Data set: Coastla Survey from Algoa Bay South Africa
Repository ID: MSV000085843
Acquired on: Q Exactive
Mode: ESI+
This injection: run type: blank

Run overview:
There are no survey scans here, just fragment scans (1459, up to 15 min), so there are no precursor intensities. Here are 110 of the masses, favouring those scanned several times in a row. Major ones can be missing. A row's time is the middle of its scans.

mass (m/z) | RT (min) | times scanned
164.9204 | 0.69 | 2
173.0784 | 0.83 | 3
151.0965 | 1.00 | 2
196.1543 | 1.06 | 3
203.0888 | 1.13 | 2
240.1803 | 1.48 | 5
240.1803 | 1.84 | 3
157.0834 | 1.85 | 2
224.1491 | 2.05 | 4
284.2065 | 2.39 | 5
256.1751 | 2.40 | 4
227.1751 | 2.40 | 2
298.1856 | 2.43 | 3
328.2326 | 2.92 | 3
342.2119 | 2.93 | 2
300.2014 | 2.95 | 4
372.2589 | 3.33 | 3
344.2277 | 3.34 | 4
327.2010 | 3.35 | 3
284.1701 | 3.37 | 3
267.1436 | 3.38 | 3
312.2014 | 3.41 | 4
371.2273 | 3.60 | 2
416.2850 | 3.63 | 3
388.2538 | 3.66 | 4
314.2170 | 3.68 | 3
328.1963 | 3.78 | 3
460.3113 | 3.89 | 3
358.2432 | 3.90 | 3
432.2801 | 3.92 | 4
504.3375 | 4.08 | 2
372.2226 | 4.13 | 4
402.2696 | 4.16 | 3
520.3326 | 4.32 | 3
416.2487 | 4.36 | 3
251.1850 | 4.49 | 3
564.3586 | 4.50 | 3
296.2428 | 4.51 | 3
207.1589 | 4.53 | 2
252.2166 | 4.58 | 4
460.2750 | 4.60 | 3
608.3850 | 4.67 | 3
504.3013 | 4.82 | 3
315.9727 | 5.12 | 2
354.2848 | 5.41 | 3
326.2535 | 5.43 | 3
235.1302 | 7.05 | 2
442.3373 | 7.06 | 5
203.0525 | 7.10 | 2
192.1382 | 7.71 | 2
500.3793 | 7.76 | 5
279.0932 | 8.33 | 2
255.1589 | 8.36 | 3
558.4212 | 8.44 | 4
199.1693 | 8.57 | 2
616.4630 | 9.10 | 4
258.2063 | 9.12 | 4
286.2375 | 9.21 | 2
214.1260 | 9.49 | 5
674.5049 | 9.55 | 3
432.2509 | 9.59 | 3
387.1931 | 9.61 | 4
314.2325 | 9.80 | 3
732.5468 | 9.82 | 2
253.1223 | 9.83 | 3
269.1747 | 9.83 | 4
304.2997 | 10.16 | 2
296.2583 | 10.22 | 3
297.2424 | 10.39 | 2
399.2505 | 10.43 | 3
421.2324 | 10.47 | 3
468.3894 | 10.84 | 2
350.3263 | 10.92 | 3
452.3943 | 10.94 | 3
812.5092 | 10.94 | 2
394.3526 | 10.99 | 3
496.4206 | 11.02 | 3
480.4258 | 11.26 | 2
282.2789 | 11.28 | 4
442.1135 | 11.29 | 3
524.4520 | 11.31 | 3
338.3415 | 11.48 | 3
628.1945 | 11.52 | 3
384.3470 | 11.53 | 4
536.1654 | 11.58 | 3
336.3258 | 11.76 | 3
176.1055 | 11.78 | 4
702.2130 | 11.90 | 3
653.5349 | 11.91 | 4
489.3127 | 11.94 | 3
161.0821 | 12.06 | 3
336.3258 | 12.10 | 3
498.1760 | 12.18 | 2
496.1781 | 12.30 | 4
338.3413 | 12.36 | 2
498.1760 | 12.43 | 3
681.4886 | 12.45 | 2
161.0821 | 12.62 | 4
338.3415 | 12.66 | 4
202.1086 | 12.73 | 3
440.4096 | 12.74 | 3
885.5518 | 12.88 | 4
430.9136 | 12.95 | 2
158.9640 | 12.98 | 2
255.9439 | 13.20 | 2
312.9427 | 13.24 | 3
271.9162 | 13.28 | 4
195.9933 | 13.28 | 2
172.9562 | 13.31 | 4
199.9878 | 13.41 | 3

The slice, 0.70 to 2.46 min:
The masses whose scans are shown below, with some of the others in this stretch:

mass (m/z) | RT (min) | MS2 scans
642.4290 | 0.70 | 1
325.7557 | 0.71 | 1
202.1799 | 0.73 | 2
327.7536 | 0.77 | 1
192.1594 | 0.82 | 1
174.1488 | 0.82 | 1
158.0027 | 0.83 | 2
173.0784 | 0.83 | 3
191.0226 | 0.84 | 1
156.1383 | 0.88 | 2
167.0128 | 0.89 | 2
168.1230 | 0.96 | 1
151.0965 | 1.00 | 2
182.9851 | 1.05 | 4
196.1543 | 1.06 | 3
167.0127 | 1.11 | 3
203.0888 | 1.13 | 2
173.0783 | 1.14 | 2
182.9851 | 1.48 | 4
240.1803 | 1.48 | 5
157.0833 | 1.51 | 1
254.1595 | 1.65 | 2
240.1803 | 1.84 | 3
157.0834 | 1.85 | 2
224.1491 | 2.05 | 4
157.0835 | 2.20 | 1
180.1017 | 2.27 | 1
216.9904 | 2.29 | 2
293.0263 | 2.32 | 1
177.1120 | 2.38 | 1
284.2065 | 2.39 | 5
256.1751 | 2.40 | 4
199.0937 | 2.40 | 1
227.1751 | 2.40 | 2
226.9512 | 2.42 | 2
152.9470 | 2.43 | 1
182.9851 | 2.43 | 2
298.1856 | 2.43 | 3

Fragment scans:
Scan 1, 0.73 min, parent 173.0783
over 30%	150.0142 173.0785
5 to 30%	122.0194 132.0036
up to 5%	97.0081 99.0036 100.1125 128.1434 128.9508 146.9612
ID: Tentative composition C6H14NaO4+. This scan alone may not settle the call.

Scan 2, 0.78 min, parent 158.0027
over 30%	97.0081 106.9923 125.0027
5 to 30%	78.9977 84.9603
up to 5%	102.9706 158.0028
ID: Reads as calcium adduct ion (CaC6H4N3+).

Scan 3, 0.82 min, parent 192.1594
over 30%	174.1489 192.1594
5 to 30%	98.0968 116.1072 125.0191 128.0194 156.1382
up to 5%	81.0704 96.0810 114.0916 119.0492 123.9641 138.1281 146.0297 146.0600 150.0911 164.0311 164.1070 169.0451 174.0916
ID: Likely Triisopropanolamine, CC(O)CN(CC(C)O)CC(C)O (C9H21NO3, [M+H]+). Likely class: Organonitrogen compounds.
Possible structures for C9H21NO3 [M+H]+ (probability):
  Triisopropanolamine, CC(O)CN(CC(C)O)CC(C)O (71%)
  none of these (29%)
Peak formulas, by exact mass:
  m/z 192.1594 C9H22NO3+ (precursor)
  m/z 174.1489 C9H20NO2+ loss of H2O
  m/z 156.1382 C9H18NO+ loss of 2 H2O
  m/z 116.1072 C6H14NO+ loss of C3H8O2
  m/z 114.0916 C6H12NO+
  m/z 98.0968 C6H12N+

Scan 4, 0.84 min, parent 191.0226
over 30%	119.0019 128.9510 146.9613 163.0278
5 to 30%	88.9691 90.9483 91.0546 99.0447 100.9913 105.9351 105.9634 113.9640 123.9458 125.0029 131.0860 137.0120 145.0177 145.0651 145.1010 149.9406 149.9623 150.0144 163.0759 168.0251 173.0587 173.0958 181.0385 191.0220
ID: Likely metal adduct ion.

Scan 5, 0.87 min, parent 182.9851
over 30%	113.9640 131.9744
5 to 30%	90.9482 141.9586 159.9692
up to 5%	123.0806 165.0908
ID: Likely inorganic or metal-containing ion. This scan alone may not settle the call.

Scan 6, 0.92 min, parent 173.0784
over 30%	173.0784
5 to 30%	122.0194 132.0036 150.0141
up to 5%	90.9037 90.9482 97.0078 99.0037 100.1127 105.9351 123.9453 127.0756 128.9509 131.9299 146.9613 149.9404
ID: Tentative composition C6H14NaO4+. This scan alone may not settle the call.

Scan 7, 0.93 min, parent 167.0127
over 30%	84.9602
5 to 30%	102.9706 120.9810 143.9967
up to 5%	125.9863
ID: Likely inorganic or metal-containing ion.

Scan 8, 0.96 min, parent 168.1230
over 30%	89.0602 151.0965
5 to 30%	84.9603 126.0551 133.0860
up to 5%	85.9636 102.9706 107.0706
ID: Likely Triethylene glycol, OCCOCCOCCO (C6H14O4, [M+NH4]+). Likely class: Organooxygen compounds.
Possible structures for C6H14O4 [M+NH4]+ (probability):
  Triethylene glycol, OCCOCCOCCO (81%)
  none of these (19%)
Peak formulas, by exact mass:
  m/z 151.0965 C6H15O4+ loss of NH3
  m/z 133.0860 C6H13O3+ loss of H2O + NH3
  m/z 107.0706 C4H11O3+ (*OCCOCCO)
  m/z 89.0602 C4H9O2+ (*CCOCCO)

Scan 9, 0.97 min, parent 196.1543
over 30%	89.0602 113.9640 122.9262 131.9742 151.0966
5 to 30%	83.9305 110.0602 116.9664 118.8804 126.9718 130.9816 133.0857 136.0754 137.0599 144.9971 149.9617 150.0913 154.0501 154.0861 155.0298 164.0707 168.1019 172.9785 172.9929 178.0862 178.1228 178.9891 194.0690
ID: Tentative composition C8H22NO4+. This spectrum alone may not be enough to confirm it. Much of the strong signal is not assigned to this ion.

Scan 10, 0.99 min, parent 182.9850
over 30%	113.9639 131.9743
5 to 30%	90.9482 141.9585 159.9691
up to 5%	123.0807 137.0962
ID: Likely inorganic or metal-containing ion. This scan alone may not settle the call.

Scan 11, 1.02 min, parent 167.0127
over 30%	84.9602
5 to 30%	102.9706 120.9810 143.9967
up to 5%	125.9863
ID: Likely inorganic or metal-containing ion.

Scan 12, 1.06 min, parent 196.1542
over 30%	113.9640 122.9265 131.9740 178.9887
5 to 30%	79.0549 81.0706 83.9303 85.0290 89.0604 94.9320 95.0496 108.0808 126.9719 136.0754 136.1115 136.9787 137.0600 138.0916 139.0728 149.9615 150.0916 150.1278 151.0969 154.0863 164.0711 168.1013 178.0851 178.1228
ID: Tentative composition C8H22NO4+. This spectrum alone may not be enough to confirm it. Much of the strong signal is not assigned to this ion.

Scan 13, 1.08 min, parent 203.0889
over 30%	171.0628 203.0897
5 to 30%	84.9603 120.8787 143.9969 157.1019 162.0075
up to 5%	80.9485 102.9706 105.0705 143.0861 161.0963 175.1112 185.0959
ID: Tentative composition C7H16NaO5+.
Peak formulas, by exact mass:
  m/z 203.0897 C7H16NaO5+ (precursor)
  m/z 171.0628 C6H12NaO4+ loss of CH4O

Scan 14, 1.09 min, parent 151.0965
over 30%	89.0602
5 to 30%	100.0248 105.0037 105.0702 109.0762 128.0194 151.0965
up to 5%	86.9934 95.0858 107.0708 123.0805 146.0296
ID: Comes out with scan 8, and together they fit one molecule, C6H14O4, as [M+NH4]+ there and [M+H]+ here. Likely Triethylene glycol, OCCOCCOCCO (C6H14O4, [M+H]+). Likely class: Organooxygen compounds.
Possible structures for C6H14O4 [M+H]+ (probability):
  Triethylene glycol, OCCOCCOCCO (80%)
  none of these (20%)
Peak formulas, by exact mass:
  m/z 151.0965 C6H15O4+ (precursor)
  m/z 89.0602 C4H9O2+ (*CCOCCO)

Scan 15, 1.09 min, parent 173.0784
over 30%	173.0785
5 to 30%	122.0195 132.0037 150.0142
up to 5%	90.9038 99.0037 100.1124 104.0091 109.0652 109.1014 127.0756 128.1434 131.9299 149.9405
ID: Tentative composition C6H14NaO4+. This scan alone may not settle the call.

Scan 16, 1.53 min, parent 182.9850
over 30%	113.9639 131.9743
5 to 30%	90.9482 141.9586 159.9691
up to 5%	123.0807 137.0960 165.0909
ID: Reads as iron adduct ion (FeC5H7N2O2+). This scan alone may not settle the call.

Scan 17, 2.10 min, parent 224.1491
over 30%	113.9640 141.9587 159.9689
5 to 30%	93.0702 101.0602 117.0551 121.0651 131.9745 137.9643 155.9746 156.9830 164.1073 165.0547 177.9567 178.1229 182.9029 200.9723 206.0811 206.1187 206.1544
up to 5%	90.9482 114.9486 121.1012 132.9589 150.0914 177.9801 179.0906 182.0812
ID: Tentative composition C9H22NO5+. Another ion of the same compound would help confirm this. Much of the strong signal is not assigned to this ion.

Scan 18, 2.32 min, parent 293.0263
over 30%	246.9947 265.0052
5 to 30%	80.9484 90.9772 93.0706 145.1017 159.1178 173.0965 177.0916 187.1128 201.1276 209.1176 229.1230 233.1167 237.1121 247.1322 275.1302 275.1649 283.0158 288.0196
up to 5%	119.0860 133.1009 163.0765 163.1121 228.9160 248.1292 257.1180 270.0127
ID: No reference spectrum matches. No formula scored well.

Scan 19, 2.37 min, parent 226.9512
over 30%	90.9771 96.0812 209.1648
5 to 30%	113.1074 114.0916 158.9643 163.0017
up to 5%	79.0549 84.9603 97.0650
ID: Likely salt cluster ion. This scan alone may not settle the call.

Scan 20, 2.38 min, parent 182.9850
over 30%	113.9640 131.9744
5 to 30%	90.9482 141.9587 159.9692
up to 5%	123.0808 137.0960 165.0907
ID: Likely inorganic or metal-containing ion. This scan alone may not settle the call.

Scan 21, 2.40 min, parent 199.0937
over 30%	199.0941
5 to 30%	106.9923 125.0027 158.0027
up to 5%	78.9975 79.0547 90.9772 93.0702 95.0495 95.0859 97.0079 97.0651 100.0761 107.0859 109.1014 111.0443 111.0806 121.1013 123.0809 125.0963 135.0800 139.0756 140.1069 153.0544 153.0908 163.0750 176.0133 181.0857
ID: Tentative composition C8H16NaO4+.

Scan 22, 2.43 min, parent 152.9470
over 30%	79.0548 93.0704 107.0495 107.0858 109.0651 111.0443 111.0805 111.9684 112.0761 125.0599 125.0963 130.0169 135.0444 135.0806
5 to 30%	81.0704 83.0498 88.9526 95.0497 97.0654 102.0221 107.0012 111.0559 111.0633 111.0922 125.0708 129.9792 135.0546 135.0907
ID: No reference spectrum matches. No formula scored well.

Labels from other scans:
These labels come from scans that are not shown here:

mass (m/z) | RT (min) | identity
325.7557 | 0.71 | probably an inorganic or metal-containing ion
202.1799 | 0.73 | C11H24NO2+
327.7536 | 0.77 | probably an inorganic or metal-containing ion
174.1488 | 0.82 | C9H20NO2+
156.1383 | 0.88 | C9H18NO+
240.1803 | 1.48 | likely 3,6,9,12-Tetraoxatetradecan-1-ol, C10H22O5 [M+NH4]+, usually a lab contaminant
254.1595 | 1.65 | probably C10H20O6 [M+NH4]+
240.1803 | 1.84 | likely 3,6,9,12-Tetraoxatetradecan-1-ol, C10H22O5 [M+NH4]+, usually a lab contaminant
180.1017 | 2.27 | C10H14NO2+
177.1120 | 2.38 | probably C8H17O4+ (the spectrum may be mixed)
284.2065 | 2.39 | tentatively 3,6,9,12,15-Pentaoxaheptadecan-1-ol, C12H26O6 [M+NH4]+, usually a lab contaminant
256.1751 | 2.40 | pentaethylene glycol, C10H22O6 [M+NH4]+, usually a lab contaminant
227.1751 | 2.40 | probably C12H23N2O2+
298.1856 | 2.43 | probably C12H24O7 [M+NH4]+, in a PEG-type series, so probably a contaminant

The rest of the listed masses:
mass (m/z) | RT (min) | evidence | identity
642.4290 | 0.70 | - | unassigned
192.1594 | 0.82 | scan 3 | likely Triisopropanolamine, C9H21NO3 [M+H]+, usually a lab contaminant
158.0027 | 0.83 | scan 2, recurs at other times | probably a calcium adduct ion (perhaps background, or a peak's tail)
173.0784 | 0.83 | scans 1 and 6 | tentatively C6H14NaO4+
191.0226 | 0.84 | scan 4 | probably a metal adduct ion
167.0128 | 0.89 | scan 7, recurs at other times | probably an inorganic or metal-containing ion (perhaps background, or a peak's tail)
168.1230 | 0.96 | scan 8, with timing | probably [M+NH4]+ of the molecule that gives 151.0965 (likely Triethylene glycol), usually a lab contaminant
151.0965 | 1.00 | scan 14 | likely Triethylene glycol, C6H14O4 [M+H]+, usually a lab contaminant
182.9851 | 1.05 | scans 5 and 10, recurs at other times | probably an inorganic or metal-containing ion (perhaps background, or a peak's tail)
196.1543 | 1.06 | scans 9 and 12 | tentatively C8H22NO4+ (the spectrum may be mixed)
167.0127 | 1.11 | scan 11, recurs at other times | probably an inorganic or metal-containing ion (perhaps background, or a peak's tail)
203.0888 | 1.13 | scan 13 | tentatively C7H16NaO5+
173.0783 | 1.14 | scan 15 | tentatively C6H14NaO4+
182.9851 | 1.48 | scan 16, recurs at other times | probably an iron adduct ion (perhaps background, or a peak's tail)
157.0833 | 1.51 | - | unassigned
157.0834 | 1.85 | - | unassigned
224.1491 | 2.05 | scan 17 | tentatively C9H22NO5+ (the spectrum may be mixed)
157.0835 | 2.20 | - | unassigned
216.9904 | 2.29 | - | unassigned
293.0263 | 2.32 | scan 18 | unassigned
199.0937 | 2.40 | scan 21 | tentatively C8H16NaO4+
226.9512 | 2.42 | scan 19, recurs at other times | probably a salt cluster ion (perhaps background, or a peak's tail)
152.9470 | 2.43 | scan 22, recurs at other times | unassigned (perhaps background, or a peak's tail)
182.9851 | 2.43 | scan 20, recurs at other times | probably an inorganic or metal-containing ion (perhaps background, or a peak's tail)

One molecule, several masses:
- At 1.00 min, 2 masses probably come from one molecule, likely Triethylene glycol (C6H14O4), usually a lab contaminant: 151.0965 [M+H]+ and 168.1230 [M+NH4]+.